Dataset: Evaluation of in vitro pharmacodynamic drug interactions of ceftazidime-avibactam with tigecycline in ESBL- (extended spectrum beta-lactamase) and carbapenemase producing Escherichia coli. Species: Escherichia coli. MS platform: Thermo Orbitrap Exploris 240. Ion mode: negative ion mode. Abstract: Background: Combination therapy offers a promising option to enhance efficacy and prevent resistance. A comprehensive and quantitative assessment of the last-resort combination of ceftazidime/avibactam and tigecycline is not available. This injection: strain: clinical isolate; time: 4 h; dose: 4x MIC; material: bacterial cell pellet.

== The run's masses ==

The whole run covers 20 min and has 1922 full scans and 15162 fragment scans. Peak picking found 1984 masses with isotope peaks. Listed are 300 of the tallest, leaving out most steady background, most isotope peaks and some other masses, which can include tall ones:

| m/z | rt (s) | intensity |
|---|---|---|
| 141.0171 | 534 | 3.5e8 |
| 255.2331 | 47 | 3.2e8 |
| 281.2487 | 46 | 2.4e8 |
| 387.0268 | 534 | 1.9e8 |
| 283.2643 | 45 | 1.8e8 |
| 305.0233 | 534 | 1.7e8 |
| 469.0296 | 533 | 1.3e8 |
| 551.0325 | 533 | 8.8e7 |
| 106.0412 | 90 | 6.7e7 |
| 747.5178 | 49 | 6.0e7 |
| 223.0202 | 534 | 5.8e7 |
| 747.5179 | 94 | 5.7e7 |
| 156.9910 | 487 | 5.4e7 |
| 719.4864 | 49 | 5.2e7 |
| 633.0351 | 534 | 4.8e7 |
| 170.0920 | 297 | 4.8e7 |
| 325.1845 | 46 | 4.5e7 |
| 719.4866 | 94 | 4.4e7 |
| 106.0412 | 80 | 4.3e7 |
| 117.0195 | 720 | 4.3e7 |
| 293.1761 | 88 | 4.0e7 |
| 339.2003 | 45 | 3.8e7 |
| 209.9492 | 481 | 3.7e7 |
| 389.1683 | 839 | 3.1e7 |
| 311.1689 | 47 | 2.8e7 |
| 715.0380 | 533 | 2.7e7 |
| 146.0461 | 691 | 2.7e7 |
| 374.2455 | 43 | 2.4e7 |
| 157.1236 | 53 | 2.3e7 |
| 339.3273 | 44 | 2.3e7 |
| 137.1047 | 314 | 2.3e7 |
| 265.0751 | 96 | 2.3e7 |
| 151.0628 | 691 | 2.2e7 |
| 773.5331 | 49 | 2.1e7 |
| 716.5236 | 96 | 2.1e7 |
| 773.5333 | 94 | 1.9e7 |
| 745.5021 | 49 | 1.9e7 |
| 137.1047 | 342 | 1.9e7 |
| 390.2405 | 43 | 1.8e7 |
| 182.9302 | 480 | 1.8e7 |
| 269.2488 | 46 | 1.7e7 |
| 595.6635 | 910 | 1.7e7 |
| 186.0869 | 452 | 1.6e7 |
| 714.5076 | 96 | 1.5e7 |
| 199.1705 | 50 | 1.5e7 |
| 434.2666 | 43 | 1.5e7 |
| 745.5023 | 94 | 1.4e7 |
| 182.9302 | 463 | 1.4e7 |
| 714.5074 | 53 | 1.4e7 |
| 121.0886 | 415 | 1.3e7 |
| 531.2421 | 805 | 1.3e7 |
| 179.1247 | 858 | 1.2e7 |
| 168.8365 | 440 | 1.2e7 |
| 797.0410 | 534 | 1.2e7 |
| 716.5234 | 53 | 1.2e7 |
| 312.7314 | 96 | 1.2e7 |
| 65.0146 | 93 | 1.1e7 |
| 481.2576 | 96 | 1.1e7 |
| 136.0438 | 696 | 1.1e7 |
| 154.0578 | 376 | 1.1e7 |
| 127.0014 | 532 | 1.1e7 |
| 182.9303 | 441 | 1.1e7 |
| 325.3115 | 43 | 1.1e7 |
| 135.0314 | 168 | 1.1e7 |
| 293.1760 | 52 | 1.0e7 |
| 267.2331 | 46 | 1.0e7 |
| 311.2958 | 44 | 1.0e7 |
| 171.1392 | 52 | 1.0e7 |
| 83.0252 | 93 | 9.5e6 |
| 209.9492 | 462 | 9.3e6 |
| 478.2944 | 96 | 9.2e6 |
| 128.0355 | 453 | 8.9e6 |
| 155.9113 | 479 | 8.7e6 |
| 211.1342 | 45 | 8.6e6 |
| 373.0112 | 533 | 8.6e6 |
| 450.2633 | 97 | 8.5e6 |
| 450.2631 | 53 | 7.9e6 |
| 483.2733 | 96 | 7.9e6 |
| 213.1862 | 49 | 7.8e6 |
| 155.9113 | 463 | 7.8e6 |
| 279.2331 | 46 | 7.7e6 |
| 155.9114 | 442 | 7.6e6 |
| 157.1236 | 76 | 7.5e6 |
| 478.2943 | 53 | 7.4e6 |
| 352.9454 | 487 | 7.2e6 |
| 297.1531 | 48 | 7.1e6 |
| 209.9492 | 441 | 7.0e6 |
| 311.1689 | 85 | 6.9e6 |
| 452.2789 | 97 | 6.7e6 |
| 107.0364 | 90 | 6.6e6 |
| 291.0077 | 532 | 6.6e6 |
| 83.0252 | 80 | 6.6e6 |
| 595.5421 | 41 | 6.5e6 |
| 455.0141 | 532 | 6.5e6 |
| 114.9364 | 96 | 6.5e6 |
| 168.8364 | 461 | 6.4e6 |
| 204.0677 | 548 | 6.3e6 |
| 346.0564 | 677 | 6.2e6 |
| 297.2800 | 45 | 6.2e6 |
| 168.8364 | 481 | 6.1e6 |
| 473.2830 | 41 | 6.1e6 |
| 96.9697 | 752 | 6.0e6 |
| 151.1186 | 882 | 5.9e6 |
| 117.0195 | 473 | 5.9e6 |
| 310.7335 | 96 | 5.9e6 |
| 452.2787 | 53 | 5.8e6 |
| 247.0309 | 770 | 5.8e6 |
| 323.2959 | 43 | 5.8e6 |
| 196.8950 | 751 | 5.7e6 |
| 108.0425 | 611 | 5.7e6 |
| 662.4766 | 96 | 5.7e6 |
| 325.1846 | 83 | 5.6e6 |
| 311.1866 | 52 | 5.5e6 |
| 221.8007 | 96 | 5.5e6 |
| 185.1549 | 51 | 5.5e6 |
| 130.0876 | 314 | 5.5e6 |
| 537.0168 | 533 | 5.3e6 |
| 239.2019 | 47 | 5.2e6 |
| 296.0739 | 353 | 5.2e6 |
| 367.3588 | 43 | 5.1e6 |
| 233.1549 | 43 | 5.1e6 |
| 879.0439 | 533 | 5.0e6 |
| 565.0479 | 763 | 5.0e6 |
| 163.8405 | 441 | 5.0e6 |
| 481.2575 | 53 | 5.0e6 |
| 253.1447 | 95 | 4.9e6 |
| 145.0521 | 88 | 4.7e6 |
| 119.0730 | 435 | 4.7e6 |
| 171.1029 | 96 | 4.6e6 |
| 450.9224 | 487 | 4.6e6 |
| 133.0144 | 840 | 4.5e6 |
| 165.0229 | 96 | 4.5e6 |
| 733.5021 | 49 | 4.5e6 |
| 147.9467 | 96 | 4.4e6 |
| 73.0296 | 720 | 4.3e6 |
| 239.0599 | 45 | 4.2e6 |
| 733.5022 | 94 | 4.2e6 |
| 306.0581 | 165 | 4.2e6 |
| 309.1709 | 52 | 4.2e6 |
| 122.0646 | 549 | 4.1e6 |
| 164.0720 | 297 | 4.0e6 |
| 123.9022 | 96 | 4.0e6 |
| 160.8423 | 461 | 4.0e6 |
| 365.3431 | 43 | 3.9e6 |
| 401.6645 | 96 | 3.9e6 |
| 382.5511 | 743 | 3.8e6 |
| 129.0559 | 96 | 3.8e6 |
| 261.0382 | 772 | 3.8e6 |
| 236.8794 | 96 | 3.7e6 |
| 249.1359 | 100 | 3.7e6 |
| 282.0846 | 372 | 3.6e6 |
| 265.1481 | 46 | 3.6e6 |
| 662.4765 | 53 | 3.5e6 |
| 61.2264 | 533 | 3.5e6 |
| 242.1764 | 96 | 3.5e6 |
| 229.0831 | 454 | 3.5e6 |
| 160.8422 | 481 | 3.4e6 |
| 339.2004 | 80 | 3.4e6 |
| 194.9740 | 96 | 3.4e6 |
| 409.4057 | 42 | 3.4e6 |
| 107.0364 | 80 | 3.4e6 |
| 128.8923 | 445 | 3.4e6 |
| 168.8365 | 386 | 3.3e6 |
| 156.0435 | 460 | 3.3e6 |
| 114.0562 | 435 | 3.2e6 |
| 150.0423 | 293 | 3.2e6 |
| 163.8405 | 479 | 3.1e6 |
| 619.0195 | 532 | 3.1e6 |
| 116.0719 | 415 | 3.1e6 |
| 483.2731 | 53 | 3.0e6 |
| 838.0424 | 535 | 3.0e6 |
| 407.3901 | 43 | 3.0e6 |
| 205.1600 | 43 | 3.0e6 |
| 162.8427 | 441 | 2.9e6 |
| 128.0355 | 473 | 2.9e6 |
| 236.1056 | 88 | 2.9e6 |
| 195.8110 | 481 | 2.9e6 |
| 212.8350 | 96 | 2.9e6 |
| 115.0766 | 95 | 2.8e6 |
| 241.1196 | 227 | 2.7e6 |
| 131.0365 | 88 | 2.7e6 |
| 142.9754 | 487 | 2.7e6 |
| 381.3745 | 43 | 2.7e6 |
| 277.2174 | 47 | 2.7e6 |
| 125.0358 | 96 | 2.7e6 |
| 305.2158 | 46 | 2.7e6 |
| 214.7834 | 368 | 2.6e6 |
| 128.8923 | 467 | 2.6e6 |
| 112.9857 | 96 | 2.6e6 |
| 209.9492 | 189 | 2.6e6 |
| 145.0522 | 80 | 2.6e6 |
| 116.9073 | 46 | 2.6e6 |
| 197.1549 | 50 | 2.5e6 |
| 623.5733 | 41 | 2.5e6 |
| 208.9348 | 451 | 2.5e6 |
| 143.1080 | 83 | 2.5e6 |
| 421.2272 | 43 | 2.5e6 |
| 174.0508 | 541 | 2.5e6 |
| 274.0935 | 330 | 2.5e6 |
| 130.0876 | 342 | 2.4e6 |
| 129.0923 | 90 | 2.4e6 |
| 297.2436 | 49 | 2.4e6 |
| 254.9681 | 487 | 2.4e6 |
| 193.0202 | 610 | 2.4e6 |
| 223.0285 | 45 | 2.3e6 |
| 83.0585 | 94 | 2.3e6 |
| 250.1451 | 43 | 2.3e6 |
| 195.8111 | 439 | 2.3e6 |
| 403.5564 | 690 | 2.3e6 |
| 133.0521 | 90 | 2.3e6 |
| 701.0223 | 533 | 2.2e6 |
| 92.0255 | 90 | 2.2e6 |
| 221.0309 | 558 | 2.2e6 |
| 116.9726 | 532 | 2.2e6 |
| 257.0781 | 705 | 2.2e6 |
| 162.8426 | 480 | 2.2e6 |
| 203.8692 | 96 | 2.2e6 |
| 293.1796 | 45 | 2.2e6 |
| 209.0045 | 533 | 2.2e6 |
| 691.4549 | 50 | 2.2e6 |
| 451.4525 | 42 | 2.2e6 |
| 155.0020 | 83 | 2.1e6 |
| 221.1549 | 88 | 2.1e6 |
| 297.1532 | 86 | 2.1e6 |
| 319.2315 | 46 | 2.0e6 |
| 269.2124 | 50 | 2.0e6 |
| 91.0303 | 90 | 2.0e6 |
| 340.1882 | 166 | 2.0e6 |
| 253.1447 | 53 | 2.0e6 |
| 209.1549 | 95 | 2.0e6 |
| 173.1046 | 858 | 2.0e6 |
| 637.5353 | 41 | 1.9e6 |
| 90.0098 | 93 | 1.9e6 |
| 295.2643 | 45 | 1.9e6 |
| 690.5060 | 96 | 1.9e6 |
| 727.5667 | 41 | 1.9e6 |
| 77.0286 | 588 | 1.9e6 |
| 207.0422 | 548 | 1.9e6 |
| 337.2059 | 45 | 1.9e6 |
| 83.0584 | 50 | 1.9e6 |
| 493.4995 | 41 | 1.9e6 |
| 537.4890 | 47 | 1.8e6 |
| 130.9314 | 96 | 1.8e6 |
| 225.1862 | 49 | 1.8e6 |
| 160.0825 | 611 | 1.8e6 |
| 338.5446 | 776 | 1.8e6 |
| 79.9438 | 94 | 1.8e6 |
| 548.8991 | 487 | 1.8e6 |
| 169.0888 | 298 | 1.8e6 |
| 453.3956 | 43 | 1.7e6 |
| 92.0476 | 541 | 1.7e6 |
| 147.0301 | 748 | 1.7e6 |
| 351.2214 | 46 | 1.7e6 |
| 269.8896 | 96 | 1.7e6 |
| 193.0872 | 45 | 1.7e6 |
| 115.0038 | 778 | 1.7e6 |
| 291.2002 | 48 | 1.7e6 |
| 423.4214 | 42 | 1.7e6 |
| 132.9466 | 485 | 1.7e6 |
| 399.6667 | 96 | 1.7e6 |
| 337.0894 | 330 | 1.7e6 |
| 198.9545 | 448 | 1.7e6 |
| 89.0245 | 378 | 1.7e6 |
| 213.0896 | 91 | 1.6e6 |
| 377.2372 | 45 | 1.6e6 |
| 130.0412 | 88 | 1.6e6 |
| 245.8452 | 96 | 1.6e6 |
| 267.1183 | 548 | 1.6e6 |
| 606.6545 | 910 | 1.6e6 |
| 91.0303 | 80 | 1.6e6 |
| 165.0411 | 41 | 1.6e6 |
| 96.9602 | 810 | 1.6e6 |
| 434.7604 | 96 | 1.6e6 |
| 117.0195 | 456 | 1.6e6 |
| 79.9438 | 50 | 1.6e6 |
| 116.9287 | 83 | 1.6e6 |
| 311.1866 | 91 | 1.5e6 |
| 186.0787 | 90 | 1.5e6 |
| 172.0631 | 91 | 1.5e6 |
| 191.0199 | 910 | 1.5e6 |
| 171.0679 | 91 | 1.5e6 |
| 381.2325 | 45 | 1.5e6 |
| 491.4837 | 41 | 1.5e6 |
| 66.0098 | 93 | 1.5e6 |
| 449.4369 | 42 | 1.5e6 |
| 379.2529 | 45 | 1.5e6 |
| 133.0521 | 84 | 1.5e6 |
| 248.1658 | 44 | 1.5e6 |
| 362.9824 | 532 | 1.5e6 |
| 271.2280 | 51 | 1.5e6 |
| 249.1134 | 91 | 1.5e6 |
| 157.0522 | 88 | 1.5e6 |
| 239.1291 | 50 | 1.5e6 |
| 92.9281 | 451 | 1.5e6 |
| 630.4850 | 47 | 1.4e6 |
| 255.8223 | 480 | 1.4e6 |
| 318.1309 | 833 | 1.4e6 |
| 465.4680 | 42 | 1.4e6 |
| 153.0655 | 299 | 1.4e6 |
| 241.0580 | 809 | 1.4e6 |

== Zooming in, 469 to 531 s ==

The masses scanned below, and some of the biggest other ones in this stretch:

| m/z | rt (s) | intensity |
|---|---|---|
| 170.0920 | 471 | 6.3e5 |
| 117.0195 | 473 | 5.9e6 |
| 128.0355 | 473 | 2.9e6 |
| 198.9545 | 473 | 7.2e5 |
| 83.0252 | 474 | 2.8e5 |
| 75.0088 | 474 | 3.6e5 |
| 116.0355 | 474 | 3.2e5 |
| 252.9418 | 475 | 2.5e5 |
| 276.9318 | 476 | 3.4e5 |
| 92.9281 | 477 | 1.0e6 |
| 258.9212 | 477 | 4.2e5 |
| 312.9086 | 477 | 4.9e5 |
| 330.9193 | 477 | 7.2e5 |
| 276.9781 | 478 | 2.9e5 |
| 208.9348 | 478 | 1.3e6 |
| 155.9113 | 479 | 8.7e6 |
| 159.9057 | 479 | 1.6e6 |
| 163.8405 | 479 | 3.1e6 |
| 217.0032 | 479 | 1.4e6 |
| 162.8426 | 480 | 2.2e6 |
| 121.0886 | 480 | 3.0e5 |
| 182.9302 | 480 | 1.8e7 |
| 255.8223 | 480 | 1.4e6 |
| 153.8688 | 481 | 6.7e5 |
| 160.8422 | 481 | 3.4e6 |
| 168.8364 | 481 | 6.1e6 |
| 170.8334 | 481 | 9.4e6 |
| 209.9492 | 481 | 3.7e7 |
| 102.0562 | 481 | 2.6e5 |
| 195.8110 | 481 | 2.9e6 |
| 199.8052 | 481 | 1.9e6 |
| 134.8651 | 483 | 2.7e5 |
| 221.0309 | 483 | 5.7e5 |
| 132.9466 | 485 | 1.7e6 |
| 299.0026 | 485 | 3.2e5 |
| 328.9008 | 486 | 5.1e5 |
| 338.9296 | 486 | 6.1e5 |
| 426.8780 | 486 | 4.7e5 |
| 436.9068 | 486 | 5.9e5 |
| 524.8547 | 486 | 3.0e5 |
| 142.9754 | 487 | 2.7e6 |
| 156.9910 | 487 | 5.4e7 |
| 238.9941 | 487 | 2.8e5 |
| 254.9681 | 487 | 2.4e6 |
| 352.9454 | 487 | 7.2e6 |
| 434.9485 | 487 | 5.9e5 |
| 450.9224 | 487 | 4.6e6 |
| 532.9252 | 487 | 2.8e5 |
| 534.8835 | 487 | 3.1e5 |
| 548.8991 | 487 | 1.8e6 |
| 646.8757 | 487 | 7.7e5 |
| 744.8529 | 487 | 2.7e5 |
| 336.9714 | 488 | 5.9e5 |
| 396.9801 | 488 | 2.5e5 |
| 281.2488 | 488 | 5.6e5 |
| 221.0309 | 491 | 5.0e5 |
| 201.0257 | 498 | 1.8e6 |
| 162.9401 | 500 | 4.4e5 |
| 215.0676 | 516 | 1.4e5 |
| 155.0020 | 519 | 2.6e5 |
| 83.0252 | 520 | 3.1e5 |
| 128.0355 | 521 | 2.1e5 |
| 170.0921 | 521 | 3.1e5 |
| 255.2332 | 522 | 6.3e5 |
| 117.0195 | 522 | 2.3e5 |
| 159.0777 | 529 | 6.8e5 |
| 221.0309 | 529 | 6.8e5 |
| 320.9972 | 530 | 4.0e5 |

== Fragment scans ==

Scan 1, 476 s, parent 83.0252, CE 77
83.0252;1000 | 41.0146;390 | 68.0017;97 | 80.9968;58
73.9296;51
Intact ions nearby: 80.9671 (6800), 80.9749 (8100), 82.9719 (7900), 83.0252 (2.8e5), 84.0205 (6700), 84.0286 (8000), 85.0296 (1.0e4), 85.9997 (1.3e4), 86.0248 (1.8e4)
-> Likely formula C3H4N2O ([M-H]-, ion C3H3N2O-).
Ranked candidates for C3H4N2O [M-H]-: 1,3-Dihydroimidazol-2-one, O=c1[nH]cc[nH]1 0.28; Cyanoacetamide, N#CCC(N)=O 0.04; not listed 0.68
Fragment ions: 83.0252: C3H3N2O- (precursor); 68.0017: C2N2O-•

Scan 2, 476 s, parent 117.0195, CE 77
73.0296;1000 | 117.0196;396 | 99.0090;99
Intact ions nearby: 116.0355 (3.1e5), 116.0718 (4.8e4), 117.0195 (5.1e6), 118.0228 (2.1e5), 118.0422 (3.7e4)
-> [M-H]- of C4H6O4; best candidate, uncertain: Succinic acid, O=C(O)CCC(=O)O.
Ranked candidates for C4H6O4 [M-H]-: Succinic acid, O=C(O)CCC(=O)O 0.50; not listed 0.50
Fragment ions: 117.0196: C4H5O4- (precursor); 99.0090: C4H3O3- (H2O lost); 73.0296: C3H5O2- (CO2 lost)

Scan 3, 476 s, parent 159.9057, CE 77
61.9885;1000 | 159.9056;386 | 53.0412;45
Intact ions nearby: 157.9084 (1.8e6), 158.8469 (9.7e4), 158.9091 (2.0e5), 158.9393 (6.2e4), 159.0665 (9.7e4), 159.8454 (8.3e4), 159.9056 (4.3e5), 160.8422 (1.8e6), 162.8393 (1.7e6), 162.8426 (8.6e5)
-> Likely inorganic or metal-containing ion. This scan alone may not settle the call.

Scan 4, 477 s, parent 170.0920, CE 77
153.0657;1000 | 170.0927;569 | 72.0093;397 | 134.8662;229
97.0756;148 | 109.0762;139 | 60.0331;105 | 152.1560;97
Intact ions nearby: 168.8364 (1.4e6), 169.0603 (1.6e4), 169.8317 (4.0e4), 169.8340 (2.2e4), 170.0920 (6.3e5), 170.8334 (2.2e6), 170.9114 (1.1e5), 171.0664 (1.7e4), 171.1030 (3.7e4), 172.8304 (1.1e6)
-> Losses from the precursor: NH3 to 153.0657. No formula scored well. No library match.

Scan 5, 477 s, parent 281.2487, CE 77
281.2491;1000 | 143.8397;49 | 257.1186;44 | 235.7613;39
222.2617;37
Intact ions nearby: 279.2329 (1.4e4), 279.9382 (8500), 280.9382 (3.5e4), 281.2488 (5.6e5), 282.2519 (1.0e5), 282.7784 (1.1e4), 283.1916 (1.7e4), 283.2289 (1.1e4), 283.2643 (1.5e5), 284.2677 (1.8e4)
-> The ion is C18H33O2-.

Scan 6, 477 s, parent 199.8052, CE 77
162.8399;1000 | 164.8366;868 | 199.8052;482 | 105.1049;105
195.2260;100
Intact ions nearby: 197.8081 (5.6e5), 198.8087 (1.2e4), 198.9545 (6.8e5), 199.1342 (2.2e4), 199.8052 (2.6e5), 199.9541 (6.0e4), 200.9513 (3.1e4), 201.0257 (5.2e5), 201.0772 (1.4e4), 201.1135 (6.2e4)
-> Likely inorganic or metal-containing ion.

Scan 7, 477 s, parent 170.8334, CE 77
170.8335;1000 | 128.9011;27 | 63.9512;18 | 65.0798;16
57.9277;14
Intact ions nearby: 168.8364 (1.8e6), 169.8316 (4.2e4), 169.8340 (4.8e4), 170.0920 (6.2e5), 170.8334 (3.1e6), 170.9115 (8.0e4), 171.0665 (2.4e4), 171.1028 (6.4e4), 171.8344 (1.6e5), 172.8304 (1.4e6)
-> Likely inorganic or metal-containing ion.

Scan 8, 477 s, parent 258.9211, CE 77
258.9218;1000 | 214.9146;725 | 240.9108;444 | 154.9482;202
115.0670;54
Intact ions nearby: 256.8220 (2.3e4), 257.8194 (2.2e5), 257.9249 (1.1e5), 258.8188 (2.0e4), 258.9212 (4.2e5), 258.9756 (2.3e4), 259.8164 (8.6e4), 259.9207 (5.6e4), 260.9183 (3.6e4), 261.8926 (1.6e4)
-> Likely inorganic or metal-containing ion.

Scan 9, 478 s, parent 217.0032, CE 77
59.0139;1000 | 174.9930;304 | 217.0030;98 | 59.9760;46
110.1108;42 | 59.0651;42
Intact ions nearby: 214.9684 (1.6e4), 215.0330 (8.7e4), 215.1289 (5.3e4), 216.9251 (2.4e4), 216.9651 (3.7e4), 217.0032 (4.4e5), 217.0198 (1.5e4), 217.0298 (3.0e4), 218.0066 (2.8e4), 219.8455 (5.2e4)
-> Losses from the precursor: C2H2O to 174.9930. Formula candidates: C4H11O6P2- 0.14. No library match.

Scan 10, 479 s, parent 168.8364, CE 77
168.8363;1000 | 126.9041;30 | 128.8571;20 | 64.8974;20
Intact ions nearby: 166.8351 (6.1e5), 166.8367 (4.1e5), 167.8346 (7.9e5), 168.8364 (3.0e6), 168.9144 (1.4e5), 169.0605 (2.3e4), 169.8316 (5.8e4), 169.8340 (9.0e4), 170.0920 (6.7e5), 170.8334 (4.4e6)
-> Likely inorganic or metal-containing ion. This scan alone may not settle the call.

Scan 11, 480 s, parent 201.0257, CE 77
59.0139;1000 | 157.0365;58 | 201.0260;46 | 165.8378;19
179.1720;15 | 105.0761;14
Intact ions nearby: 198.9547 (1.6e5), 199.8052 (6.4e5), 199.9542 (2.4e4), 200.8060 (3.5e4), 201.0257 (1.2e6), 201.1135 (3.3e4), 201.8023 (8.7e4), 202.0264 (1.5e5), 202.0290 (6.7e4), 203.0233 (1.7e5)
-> Formula candidates: C5H13O4S2- 0.17. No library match.

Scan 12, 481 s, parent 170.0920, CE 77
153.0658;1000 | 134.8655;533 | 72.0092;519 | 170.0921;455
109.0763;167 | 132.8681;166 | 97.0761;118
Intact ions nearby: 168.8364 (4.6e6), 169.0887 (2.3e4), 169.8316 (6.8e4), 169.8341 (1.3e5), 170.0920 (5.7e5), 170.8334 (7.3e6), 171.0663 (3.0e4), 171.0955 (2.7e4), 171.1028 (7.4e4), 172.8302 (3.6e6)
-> Losses from the precursor: NH3 to 153.0658. No formula scored well. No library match.

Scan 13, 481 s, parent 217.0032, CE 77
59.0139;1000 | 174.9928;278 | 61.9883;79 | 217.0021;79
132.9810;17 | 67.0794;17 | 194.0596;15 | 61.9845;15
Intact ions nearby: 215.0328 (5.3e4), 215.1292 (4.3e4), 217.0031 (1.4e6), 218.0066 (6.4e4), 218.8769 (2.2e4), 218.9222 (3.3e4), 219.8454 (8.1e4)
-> Losses from the precursor: C2H2O to 174.9928. Formula candidates: C4H11O6P2- 0.29. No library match.

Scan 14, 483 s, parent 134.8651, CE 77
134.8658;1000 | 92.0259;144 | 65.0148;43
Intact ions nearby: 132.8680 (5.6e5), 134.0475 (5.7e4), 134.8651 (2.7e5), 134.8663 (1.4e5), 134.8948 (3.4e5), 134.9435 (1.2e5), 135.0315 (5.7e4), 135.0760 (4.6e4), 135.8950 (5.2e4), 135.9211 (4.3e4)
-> Likely inorganic or metal-containing ion. This scan alone may not settle the call. The spectrum may be mixed.

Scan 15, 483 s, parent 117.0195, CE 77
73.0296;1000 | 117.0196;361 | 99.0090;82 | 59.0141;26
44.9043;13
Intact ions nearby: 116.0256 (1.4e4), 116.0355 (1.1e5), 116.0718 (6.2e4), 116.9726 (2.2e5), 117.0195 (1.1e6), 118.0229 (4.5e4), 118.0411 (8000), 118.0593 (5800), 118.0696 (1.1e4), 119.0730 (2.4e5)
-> Likely Succinic acid, O=C(O)CCC(=O)O (C4H6O4, [M-H]-).
Ranked candidates for C4H6O4 [M-H]-: Succinic acid, O=C(O)CCC(=O)O 0.78; not listed 0.22
Fragment ions: 117.0196: C4H5O4- (precursor); 99.0090: C4H3O3- (H2O lost); 73.0296: C3H5O2- (CO2 lost)

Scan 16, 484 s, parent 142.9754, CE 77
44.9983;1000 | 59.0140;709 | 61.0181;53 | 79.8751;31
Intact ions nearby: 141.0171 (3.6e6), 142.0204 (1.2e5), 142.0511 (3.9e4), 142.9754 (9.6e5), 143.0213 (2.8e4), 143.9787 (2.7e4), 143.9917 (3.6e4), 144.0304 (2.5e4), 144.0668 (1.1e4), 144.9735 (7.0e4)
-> Likely salt cluster ion: C3H4O4K-.

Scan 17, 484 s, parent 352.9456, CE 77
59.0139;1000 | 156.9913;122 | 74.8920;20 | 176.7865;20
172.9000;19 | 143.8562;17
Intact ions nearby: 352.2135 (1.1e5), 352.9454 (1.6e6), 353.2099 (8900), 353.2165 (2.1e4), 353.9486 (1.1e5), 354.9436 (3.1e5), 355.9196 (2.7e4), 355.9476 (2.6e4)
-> Likely salt cluster ion: C6H12O10PK2-.

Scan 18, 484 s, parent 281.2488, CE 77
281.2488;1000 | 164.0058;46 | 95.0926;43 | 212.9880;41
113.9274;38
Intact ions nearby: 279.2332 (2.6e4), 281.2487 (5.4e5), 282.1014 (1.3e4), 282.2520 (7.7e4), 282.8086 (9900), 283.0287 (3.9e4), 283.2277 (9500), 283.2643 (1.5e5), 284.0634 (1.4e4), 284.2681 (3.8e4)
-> The ion is C18H33O2-.

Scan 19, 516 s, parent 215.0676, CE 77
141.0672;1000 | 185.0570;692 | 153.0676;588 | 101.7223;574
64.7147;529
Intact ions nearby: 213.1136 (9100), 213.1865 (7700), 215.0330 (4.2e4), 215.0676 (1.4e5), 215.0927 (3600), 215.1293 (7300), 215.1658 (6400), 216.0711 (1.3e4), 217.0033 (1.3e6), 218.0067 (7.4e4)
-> Likely formula C8H12N2O5 ([M-H]-, ion C8H11N2O5-). Likely class: Carboxylic acids and derivatives.
Ranked candidates for C8H12N2O5 [M-H]-: O=C1CCC(C(=O)NC(CO)C(=O)O)N1 0.20; not listed 0.80
Fragment ions: 185.0570: C7H9N2O4- (CH2O lost); 153.0676: C7H9N2O2- (CH2O3 lost); 141.0672: C6H9N2O2- (C2H2O3 lost)

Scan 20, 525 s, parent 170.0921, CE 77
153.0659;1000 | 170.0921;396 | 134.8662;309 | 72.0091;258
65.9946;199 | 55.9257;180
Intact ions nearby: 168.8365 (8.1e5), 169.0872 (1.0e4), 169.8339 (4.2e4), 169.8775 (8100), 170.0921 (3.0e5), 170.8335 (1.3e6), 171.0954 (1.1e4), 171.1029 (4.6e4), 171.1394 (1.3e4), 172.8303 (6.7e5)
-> Losses from the precursor: NH3 to 153.0659. No formula scored well. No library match.

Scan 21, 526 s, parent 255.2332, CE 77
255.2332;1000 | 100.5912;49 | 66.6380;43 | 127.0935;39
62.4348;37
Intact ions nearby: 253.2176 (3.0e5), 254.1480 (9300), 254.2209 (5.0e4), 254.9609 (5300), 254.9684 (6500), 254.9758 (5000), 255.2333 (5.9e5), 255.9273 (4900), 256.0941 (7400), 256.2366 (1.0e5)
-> The ion is C16H31O2-. This scan alone may not settle the call.

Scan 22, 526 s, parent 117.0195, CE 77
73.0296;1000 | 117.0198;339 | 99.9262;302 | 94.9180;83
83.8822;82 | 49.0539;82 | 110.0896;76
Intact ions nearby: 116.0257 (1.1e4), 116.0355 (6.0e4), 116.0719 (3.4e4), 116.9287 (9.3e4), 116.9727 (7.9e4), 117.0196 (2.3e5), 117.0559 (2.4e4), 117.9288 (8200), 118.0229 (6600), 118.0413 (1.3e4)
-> [M-H]- of C4H6O4; best candidate, uncertain: Methylmalonic acid, CC(C(=O)O)C(=O)O.
Ranked candidates for C4H6O4 [M-H]-: Methylmalonic acid, CC(C(=O)O)C(=O)O 0.53; Succinic acid, O=C(O)CCC(=O)O 0.08; not listed 0.39
Fragment ions: 117.0198: C4H5O4- (precursor); 73.0296: C3H5O2- (CO2 lost)

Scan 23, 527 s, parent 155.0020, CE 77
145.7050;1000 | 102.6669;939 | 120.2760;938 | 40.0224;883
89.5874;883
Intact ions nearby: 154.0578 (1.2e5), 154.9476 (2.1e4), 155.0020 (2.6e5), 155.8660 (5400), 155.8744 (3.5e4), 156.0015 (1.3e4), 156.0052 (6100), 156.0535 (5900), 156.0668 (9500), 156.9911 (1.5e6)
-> Ion formula probably C3H7O5S-. This scan alone may not settle the call. Some main peaks are unassigned, so the spectrum may be mixed.

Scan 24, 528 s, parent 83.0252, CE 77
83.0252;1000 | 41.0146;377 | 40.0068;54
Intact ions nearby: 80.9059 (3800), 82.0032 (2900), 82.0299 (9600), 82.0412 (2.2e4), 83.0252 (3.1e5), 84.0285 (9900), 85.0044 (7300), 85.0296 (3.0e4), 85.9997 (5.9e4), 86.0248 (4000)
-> Likely formula C3H4N2O ([M-H]-, ion C3H3N2O-).
Ranked candidates for C3H4N2O [M-H]-: N-cyanoacetamide, CC(=O)NC#N 0.45; not listed 0.55

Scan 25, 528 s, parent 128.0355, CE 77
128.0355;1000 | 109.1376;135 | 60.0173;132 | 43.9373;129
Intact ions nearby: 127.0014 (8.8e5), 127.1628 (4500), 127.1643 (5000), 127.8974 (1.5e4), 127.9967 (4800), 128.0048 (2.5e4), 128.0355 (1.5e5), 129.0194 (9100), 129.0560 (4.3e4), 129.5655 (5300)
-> Ion formula probably C5H6NO3-.

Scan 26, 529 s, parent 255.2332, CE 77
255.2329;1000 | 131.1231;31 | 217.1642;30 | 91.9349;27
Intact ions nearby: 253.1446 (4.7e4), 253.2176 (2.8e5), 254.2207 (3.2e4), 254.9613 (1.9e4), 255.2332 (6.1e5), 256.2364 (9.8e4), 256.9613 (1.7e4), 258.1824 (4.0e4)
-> The ion is C16H31O2-.

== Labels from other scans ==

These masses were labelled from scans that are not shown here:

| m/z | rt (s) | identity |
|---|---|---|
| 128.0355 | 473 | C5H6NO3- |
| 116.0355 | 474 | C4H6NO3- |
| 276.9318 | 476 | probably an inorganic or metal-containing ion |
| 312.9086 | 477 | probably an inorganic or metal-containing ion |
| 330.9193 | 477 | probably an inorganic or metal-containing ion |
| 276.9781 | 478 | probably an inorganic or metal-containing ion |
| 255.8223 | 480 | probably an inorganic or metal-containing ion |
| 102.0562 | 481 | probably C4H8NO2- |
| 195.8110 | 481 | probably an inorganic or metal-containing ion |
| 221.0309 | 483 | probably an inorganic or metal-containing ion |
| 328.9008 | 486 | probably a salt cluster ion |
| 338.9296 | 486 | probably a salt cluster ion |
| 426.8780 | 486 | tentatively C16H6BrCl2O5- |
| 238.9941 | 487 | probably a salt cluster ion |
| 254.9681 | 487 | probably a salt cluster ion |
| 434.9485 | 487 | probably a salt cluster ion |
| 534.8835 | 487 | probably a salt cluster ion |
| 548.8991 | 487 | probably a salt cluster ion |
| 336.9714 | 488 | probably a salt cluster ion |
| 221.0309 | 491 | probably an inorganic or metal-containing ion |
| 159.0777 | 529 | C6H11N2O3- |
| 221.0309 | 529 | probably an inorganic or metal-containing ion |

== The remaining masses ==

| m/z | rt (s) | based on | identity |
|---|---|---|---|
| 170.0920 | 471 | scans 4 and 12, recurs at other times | unassigned (perhaps background, or a peak's tail) |
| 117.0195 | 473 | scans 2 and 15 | likely Succinic acid, C4H6O4 [M-H]- |
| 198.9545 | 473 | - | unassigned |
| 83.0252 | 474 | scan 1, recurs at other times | probably C3H4N2O [M-H]- (perhaps background, or a peak's tail) |
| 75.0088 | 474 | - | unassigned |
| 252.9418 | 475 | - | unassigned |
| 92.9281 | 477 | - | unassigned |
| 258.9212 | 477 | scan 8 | probably an inorganic or metal-containing ion |
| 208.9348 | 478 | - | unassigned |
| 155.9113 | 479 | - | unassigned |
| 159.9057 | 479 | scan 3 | probably an inorganic or metal-containing ion |
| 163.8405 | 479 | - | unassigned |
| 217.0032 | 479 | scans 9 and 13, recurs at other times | unassigned (perhaps background, or a peak's tail) |
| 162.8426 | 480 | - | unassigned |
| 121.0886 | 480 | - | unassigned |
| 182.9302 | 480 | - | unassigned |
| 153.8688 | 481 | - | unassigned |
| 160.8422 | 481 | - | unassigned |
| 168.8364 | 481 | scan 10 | probably an inorganic or metal-containing ion |
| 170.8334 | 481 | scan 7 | probably an inorganic or metal-containing ion |
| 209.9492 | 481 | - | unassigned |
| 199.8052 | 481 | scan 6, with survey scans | probably an isotope peak of 197.8081 |
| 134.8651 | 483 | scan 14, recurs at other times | probably an inorganic or metal-containing ion (perhaps background, or a peak's tail) |
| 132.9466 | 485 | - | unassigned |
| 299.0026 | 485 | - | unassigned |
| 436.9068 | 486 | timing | probably [M+HCOO]- of the molecule that gives 426.8780 (tentatively C16H6BrClO5) |
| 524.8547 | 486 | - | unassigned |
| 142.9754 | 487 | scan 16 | probably a salt cluster ion |
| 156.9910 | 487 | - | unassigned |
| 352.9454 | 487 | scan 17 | probably a salt cluster ion |
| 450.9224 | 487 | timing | probably [M+CH3COO]- of the molecule that gives 426.8780 (tentatively C16H6BrClO5) |
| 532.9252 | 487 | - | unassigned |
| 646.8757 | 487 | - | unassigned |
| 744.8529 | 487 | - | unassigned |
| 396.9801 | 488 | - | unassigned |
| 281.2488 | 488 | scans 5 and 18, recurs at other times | probably C18H33O2- (perhaps background, or a peak's tail) |
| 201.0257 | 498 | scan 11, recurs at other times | unassigned (perhaps background, or a peak's tail) |
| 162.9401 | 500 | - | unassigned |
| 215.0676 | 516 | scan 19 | probably C8H12N2O5 [M-H]- |
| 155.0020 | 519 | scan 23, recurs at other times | tentatively C3H7O5S- (the spectrum may be mixed) (perhaps background, or a peak's tail) |
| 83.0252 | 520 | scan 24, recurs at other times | probably C3H4N2O [M-H]- (perhaps background, or a peak's tail) |
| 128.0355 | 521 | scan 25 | tentatively C5H6NO3- |
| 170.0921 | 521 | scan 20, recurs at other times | unassigned (perhaps background, or a peak's tail) |
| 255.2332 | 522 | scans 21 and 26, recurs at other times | probably C16H31O2- (perhaps background, or a peak's tail) |
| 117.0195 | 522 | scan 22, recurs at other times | tentatively Methylmalonic acid, C4H6O4 [M-H]- (perhaps background, or a peak's tail) |
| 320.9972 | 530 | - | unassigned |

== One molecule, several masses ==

- At 486 s, 3 masses probably come from one molecule, C16H6BrClO5: 426.8780 [M+Cl]-, 436.9068 [M+HCOO]- and 450.9224 [M+CH3COO]-.